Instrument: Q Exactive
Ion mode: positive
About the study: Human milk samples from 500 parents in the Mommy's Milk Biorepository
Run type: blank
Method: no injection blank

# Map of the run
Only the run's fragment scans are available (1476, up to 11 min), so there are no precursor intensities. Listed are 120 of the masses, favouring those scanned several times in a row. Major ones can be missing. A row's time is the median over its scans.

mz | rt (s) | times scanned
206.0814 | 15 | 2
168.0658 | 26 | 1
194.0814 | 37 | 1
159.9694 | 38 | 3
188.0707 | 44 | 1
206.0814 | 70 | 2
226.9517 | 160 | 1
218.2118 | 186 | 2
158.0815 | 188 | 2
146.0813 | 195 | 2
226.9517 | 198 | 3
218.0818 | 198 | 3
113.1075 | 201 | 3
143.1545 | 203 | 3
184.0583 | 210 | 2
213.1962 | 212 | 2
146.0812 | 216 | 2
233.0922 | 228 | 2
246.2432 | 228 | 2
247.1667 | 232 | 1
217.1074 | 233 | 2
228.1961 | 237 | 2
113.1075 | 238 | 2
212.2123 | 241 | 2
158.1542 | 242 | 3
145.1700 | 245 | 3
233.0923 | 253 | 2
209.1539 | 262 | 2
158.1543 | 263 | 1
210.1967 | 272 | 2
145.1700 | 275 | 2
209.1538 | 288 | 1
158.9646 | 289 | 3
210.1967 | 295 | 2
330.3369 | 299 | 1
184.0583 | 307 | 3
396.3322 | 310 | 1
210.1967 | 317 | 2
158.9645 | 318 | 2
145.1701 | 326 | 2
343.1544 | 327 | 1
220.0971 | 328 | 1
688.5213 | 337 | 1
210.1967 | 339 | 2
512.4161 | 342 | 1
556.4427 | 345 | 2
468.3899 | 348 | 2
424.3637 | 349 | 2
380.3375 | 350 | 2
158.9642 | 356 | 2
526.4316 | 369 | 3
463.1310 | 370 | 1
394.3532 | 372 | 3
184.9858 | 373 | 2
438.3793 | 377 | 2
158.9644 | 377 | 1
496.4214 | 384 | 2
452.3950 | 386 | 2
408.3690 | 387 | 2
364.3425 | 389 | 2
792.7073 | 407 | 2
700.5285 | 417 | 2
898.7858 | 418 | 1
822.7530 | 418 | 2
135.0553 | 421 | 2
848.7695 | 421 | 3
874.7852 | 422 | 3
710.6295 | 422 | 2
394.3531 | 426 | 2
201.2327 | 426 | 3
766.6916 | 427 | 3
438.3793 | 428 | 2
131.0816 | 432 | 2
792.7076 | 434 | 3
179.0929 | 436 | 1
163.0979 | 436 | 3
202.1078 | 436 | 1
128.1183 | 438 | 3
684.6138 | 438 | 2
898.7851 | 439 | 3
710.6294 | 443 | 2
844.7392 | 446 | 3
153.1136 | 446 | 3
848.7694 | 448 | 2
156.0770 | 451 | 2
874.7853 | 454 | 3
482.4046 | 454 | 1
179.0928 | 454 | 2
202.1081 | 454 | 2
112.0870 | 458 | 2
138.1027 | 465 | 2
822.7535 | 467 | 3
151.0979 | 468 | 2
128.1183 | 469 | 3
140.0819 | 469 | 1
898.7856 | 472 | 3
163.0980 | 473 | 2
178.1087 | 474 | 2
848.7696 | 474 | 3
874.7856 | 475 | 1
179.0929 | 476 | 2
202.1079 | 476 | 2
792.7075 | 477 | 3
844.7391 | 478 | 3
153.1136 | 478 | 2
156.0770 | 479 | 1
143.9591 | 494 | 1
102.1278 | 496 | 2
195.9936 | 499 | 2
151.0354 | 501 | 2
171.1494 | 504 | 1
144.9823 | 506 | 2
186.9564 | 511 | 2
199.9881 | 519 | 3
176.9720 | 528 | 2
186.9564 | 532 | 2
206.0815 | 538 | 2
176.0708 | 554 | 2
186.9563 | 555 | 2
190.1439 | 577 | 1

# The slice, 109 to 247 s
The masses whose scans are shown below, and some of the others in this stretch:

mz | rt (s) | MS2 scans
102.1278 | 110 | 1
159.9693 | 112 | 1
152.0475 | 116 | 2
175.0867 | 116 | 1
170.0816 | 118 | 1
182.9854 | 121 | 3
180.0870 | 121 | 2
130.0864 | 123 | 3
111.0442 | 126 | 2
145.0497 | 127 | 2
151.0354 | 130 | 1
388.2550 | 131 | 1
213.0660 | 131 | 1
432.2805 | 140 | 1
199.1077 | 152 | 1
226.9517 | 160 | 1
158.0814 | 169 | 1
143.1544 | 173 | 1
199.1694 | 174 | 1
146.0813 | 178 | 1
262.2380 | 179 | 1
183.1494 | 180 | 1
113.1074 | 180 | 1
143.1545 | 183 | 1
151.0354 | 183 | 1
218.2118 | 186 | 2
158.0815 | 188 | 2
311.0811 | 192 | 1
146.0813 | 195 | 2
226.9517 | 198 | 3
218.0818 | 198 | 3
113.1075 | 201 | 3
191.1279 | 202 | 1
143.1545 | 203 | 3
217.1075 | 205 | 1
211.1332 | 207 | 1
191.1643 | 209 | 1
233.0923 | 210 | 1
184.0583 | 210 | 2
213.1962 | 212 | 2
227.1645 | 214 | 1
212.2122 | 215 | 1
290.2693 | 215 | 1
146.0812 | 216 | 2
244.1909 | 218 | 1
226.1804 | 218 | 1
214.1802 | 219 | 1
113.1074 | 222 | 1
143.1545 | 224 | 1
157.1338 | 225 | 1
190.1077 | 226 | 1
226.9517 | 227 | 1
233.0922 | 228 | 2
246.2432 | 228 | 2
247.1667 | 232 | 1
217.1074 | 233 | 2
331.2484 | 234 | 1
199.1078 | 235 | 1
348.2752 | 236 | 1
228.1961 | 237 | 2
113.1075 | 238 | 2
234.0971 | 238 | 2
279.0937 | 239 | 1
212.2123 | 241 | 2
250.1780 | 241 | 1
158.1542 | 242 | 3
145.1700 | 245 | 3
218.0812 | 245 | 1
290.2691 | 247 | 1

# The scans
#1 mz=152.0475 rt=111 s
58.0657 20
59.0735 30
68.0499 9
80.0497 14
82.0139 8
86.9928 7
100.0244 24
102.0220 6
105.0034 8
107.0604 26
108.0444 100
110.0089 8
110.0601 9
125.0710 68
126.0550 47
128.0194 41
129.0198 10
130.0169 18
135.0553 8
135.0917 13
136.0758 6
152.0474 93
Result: Tentative composition C6H11KNO+. Another ion of the same compound would help confirm this. Some main peaks are unassigned, so the spectrum may be mixed.

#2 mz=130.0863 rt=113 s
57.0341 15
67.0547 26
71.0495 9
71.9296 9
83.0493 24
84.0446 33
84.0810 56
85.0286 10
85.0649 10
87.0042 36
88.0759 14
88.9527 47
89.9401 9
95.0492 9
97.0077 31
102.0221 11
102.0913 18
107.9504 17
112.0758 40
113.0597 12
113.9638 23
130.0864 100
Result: C6H12NO2+; most likely C6H11NO2 as [M+H]+. No structure assigned.
Annotated peaks:
- 57.0341 C3H5O+ (C3H7NO lost)
- 67.0547 C5H7+ (CH5NO2 lost)
- 71.0495 C4H7O+ (C2H5NO lost)
- 83.0493 C5H7O+ (CH5NO lost)
- 84.0446 C4H6NO+ (C2H6O lost)
- 84.0810 C5H10N+ (CH2O2 lost)
- 85.0286 C4H5O2+ (C2H7N lost)
- 85.0649 C5H9O+ (CH3NO lost)
- 88.0759 C4H10NO+ (C2H2O lost)
- 95.0492 C6H7O+ (H2O + NH3 lost)
- 102.0913 C5H12NO+ (CO lost)
- 112.0758 C6H10NO+ (H2O lost)
- 113.0597 C6H9O2+ (NH3 lost)
- 130.0864 C6H12NO2+ (precursor)

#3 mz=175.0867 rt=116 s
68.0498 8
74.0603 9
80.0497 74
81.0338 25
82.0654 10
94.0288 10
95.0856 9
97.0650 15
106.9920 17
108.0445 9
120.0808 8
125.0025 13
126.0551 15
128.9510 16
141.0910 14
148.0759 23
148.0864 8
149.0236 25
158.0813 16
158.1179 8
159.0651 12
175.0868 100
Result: Tentative composition C10H11N2O+.
Annotated peaks:
- 68.0498 C4H6N+
- 80.0497 C5H6N+ (C5H5NO lost)
- 81.0338 C5H5O+ (C5H6N2 lost)
- 82.0654 C5H8N+ (C5H3NO lost)
- 94.0288 C5H4NO+ (C5H7N lost)
- 97.0650 C6H9O+ (C4H2N2 lost)
- 108.0445 C6H6NO+ (C4H5N lost)
- 120.0808 C8H10N+ (C2HNO lost)
- 148.0759 C9H10NO+ (HCN lost)
- 175.0868 C10H11N2O+ (precursor)

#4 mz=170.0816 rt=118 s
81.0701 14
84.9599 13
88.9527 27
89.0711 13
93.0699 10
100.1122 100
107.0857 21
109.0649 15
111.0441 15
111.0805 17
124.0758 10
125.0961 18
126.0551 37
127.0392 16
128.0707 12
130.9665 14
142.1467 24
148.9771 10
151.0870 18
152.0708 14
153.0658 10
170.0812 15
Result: Tentative composition C8H12NO3+. Some main peaks are unassigned, so the spectrum may be mixed.

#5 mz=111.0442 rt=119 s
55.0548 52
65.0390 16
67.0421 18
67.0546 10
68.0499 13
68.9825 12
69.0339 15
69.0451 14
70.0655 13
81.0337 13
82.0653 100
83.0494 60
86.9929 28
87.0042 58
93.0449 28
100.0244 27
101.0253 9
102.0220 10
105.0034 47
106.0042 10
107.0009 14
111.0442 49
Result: Neutral losses: CO to 83.0494, CH2O to 81.0337, C2H2O to 69.0339, CH2O2 to 65.0390. By mass alone: 83.0494 C5H7O+, 81.0337 C5H5O+, 69.0451 C3H5N2+, 69.0339 C4H5O+, 67.0546 C5H7+, 65.0390 C5H5+, 55.0548 C4H7+.

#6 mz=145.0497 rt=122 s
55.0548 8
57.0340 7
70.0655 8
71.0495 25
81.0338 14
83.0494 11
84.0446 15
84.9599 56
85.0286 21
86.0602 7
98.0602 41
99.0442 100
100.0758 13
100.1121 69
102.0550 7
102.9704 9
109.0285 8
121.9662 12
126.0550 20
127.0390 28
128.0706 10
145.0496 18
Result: Ion formula C6H9O4+; adduct and structure open.

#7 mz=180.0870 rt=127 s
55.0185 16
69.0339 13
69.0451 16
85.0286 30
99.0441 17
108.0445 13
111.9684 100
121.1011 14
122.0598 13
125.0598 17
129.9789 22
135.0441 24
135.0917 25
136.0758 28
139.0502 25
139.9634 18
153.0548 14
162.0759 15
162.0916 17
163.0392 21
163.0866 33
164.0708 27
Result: Tentative composition C6H14NO5+. Some main peaks are unassigned, so the spectrum may be mixed.

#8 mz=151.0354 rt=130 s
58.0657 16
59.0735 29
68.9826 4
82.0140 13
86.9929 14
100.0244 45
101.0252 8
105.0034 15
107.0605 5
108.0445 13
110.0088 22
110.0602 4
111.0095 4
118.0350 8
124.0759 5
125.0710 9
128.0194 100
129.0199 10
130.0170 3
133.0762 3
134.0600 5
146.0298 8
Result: Probably not a sample metabolite as such: magnesium adduct ion, MgC5H7N2O2+. A better scan would help confirm this.

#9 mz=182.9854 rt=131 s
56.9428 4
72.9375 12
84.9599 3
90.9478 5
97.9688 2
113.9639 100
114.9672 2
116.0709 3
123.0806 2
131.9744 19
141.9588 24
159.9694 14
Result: Likely inorganic or metal-containing ion.

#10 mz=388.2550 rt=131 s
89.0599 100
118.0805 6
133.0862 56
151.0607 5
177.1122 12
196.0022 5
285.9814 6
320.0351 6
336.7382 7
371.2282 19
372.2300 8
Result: [M+NH4]+ of C16H34O9, probably Octaethylene glycol, OCCOCCOCCOCCOCCOCCOCCOCCO. Likely class: Organooxygen compounds.
Candidates for C16H34O9 [M+NH4]+, with the chance of each:
- Octaethylene glycol, OCCOCCOCCOCCOCCOCCOCCOCCO: 72%
- none of these: 28%
Annotated peaks:
- 89.0599 C4H9O2+ (piece *CCOCCO)
- 133.0862 C6H13O3+ (piece *CCOCCOCCO)
- 151.0607 C5H11O5+
- 177.1122 C8H17O4+ (piece *CCOCCOCCOCCO)
- 371.2282 C16H35O9+ (NH3 lost)

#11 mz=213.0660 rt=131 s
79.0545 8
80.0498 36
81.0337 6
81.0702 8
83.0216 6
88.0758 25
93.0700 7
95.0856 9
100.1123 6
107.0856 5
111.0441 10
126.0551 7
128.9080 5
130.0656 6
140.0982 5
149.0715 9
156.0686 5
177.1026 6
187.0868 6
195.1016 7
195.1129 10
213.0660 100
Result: Tentative composition C12H9N2O2+.

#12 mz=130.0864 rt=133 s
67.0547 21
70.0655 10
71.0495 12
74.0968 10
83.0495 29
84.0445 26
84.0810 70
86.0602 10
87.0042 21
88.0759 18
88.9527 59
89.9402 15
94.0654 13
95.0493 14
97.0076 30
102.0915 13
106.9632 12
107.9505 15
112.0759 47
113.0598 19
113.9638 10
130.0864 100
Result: C6H12NO2+; most likely C6H11NO2 as [M+H]+. No structure assigned.
Annotated peaks:
- 67.0547 C5H7+ (CH5NO2 lost)
- 70.0655 C4H8N+ (C2H4O2 lost)
- 71.0495 C4H7O+ (C2H5NO lost)
- 74.0968 C4H12N+ (C2O2 lost)
- 83.0495 C5H7O+ (CH5NO lost)
- 84.0445 C4H6NO+ (C2H6O lost)
- 84.0810 C5H10N+ (CH2O2 lost)
- 86.0602 C4H8NO+ (C2H4O lost)
- 88.0759 C4H10NO+ (C2H2O lost)
- 94.0654 C6H8N+ (2 H2O lost)
- 95.0493 C6H7O+ (H2O + NH3 lost)
- 102.0915 C5H12NO+ (CO lost)
- 112.0759 C6H10NO+ (H2O lost)
- 113.0598 C6H9O2+ (NH3 lost)
- 130.0864 C6H12NO2+ (precursor)

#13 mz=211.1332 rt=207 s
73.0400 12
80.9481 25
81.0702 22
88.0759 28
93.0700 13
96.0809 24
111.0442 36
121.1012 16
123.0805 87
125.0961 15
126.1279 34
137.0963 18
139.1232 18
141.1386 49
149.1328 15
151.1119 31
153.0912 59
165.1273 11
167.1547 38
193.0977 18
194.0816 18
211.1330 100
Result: Ion formula C12H19O3+; adduct and structure open.
Candidates for C12H18O3 [M+H]+, with the chance of each:
- Jasmonic acid, CCC=CCC1C(=O)CCC1CC(=O)O: 8%
- none of these: 92%
Annotated peaks:
- 81.0702 C6H9+
- 93.0700 C7H9+
- 111.0442 C6H7O2+
- 121.1012 C9H13+ (C3H6O3 lost)
- 123.0805 C8H11O+ (C4H8O2 lost)
- 125.0961 C8H13O+ (C4H6O2 lost)
- 137.0963 C9H13O+ (C3H6O2 lost)
- 149.1328 C11H17+ (CH2O3 lost)
- 151.1119 C10H15O+ (C2H4O2 lost)
- 153.0912 C9H13O2+ (C3H6O lost)
- 165.1273 C11H17O+ (CH2O2 lost)
- 211.1330 C12H19O3+ (precursor)

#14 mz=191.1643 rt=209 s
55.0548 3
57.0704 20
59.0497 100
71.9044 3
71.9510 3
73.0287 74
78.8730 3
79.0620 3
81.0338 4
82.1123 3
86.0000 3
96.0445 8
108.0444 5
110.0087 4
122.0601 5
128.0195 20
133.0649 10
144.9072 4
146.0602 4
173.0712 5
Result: C10H23O3+; most likely C10H22O3 as [M+H]+. No structure assigned. Likely class: Organooxygen compounds.
Candidates for C10H22O3 [M+H]+, with the chance of each:
- 1-(1-butoxypropan-2-yloxy)propan-2-ol, CCCCOCC(C)OCC(C)O: 22%
- 2-(2-butoxypropoxy)propan-1-ol, CCCCOC(C)COC(C)CO: 6%
- 3-(3-butoxypropoxy)propan-1-ol, CCCCOCCCOCCCO (in silico): 4%
- none of these: 68%
Annotated peaks:
- 57.0704 C4H9+
- 59.0497 C3H7O+
- 73.0287 C3H5O2+

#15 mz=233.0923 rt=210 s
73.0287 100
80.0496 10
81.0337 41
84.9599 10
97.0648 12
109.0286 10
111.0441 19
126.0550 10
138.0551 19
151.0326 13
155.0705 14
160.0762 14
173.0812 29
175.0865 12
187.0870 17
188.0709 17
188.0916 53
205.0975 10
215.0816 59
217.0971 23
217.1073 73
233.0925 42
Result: Ion formula C12H13N2O3+; adduct and structure open.
Annotated peaks:
- 73.0287 C3H5O2+
- 80.0496 C5H6N+
- 81.0337 C5H5O+
- 97.0648 C6H9O+
- 109.0286 C6H5O2+
- 111.0441 C6H7O2+
- 126.0550 C6H8NO2+
- 138.0551 C7H8NO2+ (C5H5NO lost)
- 155.0705 C8H11O3+ (C4H2N2 lost)
- 160.0762 C10H10NO+ (C2H3NO2 lost)
- 175.0865 C10H11N2O+ (C2H2O2 lost)
- 187.0870 C11H11N2O+ (CH2O2 lost)
- 188.0709 C11H10NO2+ (CH3NO lost)
- 205.0975 C11H13N2O2+ (CO lost)
- 215.0816 C12H11N2O2+ (H2O lost)
- 233.0925 C12H13N2O3+ (precursor)

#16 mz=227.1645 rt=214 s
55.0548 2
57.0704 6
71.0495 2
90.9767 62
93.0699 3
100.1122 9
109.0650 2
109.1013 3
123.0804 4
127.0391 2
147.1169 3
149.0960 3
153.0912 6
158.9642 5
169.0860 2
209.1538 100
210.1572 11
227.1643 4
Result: C13H23O3+; most likely C13H22O3 as [M+H]+. No structure assigned.
Annotated peaks:
- 57.0704 C4H9+
- 123.0804 C8H11O+
- 153.0912 C9H13O2+ (C4H10O lost)
- 209.1538 C13H21O2+ (H2O lost)
- 227.1643 C13H23O3+ (precursor)

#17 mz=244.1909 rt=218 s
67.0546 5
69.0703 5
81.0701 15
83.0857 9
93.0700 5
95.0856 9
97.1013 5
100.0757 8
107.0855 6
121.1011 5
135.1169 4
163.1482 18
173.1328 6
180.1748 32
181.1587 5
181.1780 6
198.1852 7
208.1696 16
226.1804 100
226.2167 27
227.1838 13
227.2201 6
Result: C13H26NO3+; most likely C13H25NO3 as [M+H]+. No structure assigned. Likely class: Fatty Acyls.
Candidates for C13H25NO3 [M+H]+, with the chance of each:
- 13-amino-13-oxotridecanoic acid, NC(=O)CCCCCCCCCCCC(=O)O (in silico): 21%
- none of these: 79%
Annotated peaks:
- 67.0546 C5H7+
- 69.0703 C5H9+
- 81.0701 C6H9+
- 83.0857 C6H11+
- 93.0700 C7H9+
- 95.0856 C7H11+
- 97.1013 C7H13+
- 100.0757 C5H10NO+
- 107.0855 C8H11+
- 121.1011 C9H13+
- 135.1169 C10H15+
- 163.1482 C12H19+
- 173.1328 C13H17+
- 180.1748 C12H22N+ (CH2O2 + H2O lost)
- 181.1587 C12H21O+ (CH5NO2 lost)
- 198.1852 C12H24NO+ (CH2O2 lost)
- 208.1696 C13H22NO+ (2 H2O lost)
- 226.1804 C13H24NO2+ (H2O lost)

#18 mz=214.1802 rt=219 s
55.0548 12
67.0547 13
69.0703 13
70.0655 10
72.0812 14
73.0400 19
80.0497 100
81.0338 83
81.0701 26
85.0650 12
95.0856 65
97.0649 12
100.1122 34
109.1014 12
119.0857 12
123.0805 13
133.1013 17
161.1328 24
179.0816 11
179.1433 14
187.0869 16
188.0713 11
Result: Ion formula C12H24NO2+; adduct and structure open.
Annotated peaks:
- 55.0548 C4H7+
- 67.0547 C5H7+
- 69.0703 C5H9+
- 81.0338 C5H5O+
- 81.0701 C6H9+
- 85.0650 C5H9O+
- 95.0856 C7H11+
- 97.0649 C6H9O+
- 109.1014 C8H13+
- 119.0857 C9H11+
- 133.1013 C10H13+
- 161.1328 C12H17+ (2 H2O + NH3 lost)
- 179.1433 C12H19O+ (H2O + NH3 lost)

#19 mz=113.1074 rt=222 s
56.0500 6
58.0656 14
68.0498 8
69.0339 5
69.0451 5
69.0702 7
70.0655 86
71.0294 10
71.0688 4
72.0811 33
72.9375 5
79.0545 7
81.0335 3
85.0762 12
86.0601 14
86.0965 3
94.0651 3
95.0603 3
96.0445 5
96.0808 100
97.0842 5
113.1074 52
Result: Ion formula C6H13N2+; adduct and structure open.
Annotated peaks:
- 56.0500 C3H6N+ (C3H7N lost)
- 58.0656 C3H8N+ (C3H5N lost)
- 68.0498 C4H6N+ (C2H7N lost)
- 69.0451 C3H5N2+ (C3H8 lost)
- 69.0702 C5H9+ (CH4N2 lost)
- 70.0655 C4H8N+ (C2H5N lost)
- 72.0811 C4H10N+ (C2H3N lost)
- 85.0762 C4H9N2+ (C2H4 lost)
- 96.0808 C6H10N+ (NH3 lost)
- 113.1074 C6H13N2+ (precursor)

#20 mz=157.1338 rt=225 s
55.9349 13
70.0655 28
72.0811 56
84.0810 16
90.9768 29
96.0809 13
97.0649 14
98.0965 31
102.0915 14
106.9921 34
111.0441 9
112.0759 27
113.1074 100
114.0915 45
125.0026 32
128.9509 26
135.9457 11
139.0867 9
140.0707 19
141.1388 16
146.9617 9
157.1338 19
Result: Ion formula C8H17N2O+; adduct and structure open.
Annotated peaks:
- 70.0655 C4H8N+ (C4H9NO lost)
- 72.0811 C4H10N+ (C4H7NO lost)
- 84.0810 C5H10N+ (C3H7NO lost)
- 96.0809 C6H10N+ (C2H7NO lost)
- 97.0649 C6H9O+ (C2H8N2 lost)
- 98.0965 C6H12N+ (C2H5NO lost)
- 102.0915 C5H12NO+ (C3H5N lost)
- 112.0759 C6H10NO+ (C2H7N lost)
- 113.1074 C6H13N2+ (C2H4O lost)
- 114.0915 C6H12NO+ (C2H5N lost)
- 157.1338 C8H17N2O+ (precursor)

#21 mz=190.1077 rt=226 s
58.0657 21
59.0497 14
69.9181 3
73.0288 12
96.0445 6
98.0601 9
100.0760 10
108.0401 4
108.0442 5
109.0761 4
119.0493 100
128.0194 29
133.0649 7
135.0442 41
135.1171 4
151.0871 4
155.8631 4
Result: Ion formula C8H16NO4+; adduct and structure open.
Annotated peaks:
- 58.0657 C3H8N+
- 59.0497 C3H7O+
- 73.0288 C3H5O2+
- 96.0445 C5H6NO+
- 98.0601 C5H8NO+ (C3H8O3 lost)
- 100.0760 C5H10NO+ (C3H6O3 lost)
- 108.0442 C6H6NO+
- 119.0493 C8H7O+

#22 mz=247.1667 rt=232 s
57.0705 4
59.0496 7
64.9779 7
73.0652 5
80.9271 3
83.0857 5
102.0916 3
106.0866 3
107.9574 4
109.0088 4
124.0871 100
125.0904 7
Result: Ion formula C12H19N6+; adduct and structure open.
Annotated peaks:
- 83.0857 C6H11+
- 124.0871 C6H10N3+

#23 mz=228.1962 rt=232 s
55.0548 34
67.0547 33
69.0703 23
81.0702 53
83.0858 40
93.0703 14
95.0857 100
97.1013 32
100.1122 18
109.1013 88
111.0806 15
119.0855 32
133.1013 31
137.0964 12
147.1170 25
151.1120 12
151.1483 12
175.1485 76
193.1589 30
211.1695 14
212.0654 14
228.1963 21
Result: Ion formula C13H26NO2+; adduct and structure open. Likely class: Fatty Acyls.
Annotated peaks:
- 55.0548 C4H7+
- 67.0547 C5H7+
- 69.0703 C5H9+
- 81.0702 C6H9+
- 83.0858 C6H11+
- 93.0703 C7H9+
- 95.0857 C7H11+
- 97.1013 C7H13+
- 100.1122 C6H14N+
- 109.1013 C8H13+
- 111.0806 C7H11O+
- 119.0855 C9H11+
- 133.1013 C10H13+
- 147.1170 C11H15+
- 151.1120 C10H15O+
- 151.1483 C11H19+ (C2H7NO2 lost)
- 175.1485 C13H19+ (2 H2O + NH3 lost)
- 193.1589 C13H21O+ (H2O + NH3 lost)
- 211.1695 C13H23O2+ (NH3 lost)
- 228.1963 C13H26NO2+ (precursor)

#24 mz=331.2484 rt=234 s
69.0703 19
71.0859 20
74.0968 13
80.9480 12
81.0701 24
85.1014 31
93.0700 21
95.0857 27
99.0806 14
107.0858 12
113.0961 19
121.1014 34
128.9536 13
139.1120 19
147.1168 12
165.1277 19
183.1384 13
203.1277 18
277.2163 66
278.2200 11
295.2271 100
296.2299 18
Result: C18H35O5+; most likely C18H34O5 as [M+H]+. No structure assigned.
Annotated peaks:
- 69.0703 C5H9+
- 71.0859 C5H11+
- 81.0701 C6H9+
- 85.1014 C6H13+
- 93.0700 C7H9+
- 95.0857 C7H11+
- 99.0806 C6H11O+
- 107.0858 C8H11+
- 113.0961 C7H13O+
- 121.1014 C9H13+
- 139.1120 C9H15O+
- 147.1168 C11H15+
- 165.1277 C11H17O+
- 183.1384 C11H19O2+
- 203.1277 C10H19O4+
- 277.2163 C18H29O2+ (3 H2O lost)
- 295.2271 C18H31O3+ (2 H2O lost)

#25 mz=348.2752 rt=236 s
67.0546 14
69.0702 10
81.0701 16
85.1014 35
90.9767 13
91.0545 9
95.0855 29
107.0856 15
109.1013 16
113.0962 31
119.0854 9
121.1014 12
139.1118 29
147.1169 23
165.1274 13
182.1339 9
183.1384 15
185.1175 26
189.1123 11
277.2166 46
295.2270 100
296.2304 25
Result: Elutes with scan 24, and the two masses fit one molecule, C18H34O5, as [M+H]+ there and [M+NH4]+ here. A weak lead: FA 18:1;O3, C18H34O5, [M+NH4]+.
Annotated peaks:
- 67.0546 C5H7+
- 69.0702 C5H9+
- 81.0701 C6H9+
- 85.1014 C6H13+
- 91.0545 C7H7+
- 95.0855 C7H11+
- 107.0856 C8H11+
- 109.1013 C8H13+
- 113.0962 C7H13O+
- 119.0854 C9H11+
- 121.1014 C9H13+
- 139.1118 C9H15O+
- 147.1169 C11H15+
- 165.1274 C11H17O+
- 183.1384 C11H19O2+
- 185.1175 C10H17O3+
- 189.1123 C9H17O4+
- 277.2166 C18H29O2+
- 295.2270 C18H31O3+ (2 H2O + NH3 lost)

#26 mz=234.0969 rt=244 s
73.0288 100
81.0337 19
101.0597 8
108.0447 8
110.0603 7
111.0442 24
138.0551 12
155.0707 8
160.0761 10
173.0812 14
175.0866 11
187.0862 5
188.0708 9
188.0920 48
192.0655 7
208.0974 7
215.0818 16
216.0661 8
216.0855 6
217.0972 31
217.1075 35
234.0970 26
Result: Ion formula C9H16NO6+; adduct and structure open.
Candidates for C9H15NO6 [M+H]+, with the chance of each:
- 2-[bis(2-formyloxyethyl)amino]ethyl formate, O=COCCN(CCOC=O)CCOC=O: 16%
- 2-[(1-carboxy-2-methylpropyl)amino]butanedioic acid, CC(C)C(NC(CC(=O)O)C(=O)O)C(=O)O: 4%
- 2-[[(1S)-1-carboxyethyl]amino]hexanedioic acid, CC(NC(CCCC(=O)O)C(=O)O)C(=O)O: 3%
- none of these: 77%
Annotated peaks:
- 73.0288 C3H5O2+
- 81.0337 C5H5O+
- 101.0597 C5H9O2+
- 108.0447 C6H6NO+
- 110.0603 C6H8NO+
- 111.0442 C6H7O2+
- 138.0551 C7H8NO2+
- 155.0707 C8H11O3+ (CH5NO3 lost)
- 173.0812 C8H13O4+ (CH3NO2 lost)
- 188.0920 C8H14NO4+ (CH2O2 lost)
- 234.0970 C9H16NO6+ (precursor)

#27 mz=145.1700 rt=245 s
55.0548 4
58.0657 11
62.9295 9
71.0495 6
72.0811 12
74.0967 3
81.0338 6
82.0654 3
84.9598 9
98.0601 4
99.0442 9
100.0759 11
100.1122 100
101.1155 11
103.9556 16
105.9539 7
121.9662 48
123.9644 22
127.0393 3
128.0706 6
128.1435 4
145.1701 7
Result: C8H21N2+; most likely C8H20N2 as [M+H]+. No structure assigned. Likely class: Organonitrogen compounds.
Annotated peaks:
- 55.0548 C4H7+
- 58.0657 C3H8N+ (C5H13N lost)
- 72.0811 C4H10N+ (C4H11N lost)
- 100.1122 C6H14N+ (C2H7N lost)
- 145.1701 C8H21N2+ (precursor)

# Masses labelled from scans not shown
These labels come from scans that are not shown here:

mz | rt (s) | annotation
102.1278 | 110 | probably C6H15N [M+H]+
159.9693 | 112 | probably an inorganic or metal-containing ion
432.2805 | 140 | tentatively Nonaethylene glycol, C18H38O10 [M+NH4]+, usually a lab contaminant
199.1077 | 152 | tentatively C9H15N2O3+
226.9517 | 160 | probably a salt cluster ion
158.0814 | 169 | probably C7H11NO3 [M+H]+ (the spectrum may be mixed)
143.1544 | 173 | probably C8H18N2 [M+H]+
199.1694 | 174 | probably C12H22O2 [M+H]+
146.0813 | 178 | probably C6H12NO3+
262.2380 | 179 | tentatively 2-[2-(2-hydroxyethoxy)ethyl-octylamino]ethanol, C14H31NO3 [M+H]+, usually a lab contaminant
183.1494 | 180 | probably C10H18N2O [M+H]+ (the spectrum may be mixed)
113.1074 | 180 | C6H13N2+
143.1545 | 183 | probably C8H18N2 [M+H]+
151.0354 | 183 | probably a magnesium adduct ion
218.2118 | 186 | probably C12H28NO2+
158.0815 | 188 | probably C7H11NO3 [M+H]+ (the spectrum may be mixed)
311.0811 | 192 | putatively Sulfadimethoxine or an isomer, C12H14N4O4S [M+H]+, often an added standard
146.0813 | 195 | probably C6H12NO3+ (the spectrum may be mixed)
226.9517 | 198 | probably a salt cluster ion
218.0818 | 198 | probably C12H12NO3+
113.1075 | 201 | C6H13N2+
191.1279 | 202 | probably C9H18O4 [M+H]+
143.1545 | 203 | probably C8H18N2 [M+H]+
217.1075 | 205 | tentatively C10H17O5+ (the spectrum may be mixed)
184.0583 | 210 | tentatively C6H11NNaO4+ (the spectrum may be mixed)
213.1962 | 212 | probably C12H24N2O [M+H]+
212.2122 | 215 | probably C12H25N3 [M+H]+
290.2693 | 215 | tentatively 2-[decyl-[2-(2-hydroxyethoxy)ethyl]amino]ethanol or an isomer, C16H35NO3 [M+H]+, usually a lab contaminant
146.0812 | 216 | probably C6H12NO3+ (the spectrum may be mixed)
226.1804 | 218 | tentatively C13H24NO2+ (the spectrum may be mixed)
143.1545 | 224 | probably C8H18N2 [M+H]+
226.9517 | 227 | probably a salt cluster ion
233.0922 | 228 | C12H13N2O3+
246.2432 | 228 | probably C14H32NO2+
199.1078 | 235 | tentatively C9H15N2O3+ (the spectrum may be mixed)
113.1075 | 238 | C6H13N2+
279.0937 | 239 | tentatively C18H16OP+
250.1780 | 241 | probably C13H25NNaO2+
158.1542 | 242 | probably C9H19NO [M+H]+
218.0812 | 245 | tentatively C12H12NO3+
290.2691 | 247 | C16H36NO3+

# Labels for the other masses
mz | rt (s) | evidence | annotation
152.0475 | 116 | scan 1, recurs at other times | tentatively C6H11KNO+ (the spectrum may be mixed) (perhaps background, or a peak's tail)
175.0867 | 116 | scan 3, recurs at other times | tentatively C10H11N2O+ (perhaps background, or a peak's tail)
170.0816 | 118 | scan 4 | tentatively C8H12NO3+ (the spectrum may be mixed)
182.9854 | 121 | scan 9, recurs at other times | probably an inorganic or metal-containing ion (perhaps background, or a peak's tail)
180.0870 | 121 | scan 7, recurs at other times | tentatively C6H14NO5+ (the spectrum may be mixed) (perhaps background, or a peak's tail)
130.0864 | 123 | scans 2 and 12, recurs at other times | probably C6H11NO2 [M+H]+ (perhaps background, or a peak's tail)
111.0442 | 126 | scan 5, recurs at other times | unassigned (perhaps background, or a peak's tail)
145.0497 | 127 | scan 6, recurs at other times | probably C6H9O4+ (perhaps background, or a peak's tail)
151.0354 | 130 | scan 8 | probably a magnesium adduct ion
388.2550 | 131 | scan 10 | likely Octaethylene glycol, C16H34O9 [M+NH4]+, usually a lab contaminant
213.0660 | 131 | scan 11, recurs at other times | tentatively C12H9N2O2+ (perhaps background, or a peak's tail)
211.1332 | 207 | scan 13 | C12H19O3+
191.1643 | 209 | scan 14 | probably C10H22O3 [M+H]+
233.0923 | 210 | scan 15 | C12H13N2O3+
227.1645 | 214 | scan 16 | probably C13H22O3 [M+H]+
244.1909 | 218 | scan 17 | probably C13H25NO3 [M+H]+
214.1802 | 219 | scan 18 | C12H24NO2+
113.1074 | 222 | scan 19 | C6H13N2+
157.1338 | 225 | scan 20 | C8H17N2O+
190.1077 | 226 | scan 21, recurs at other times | C8H16NO4+ (perhaps background, or a peak's tail)
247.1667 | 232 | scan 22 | C12H19N6+
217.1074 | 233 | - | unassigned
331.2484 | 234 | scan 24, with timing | probably [M+H]+ of the molecule that gives 348.2752 (tentatively FA 18:1;O3)
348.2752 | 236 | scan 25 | tentatively FA 18:1;O3, C18H34O5 [M+NH4]+
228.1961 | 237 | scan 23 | C13H26NO2+
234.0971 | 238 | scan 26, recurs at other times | C9H16NO6+ (perhaps background, or a peak's tail)
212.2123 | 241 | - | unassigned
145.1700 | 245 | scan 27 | probably C8H20N2 [M+H]+

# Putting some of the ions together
- At 236 s, 2 masses probably come from one molecule, tentatively FA 18:1;O3 (C18H34O5): 348.2752 [M+NH4]+ and 331.2484 [M+H]+.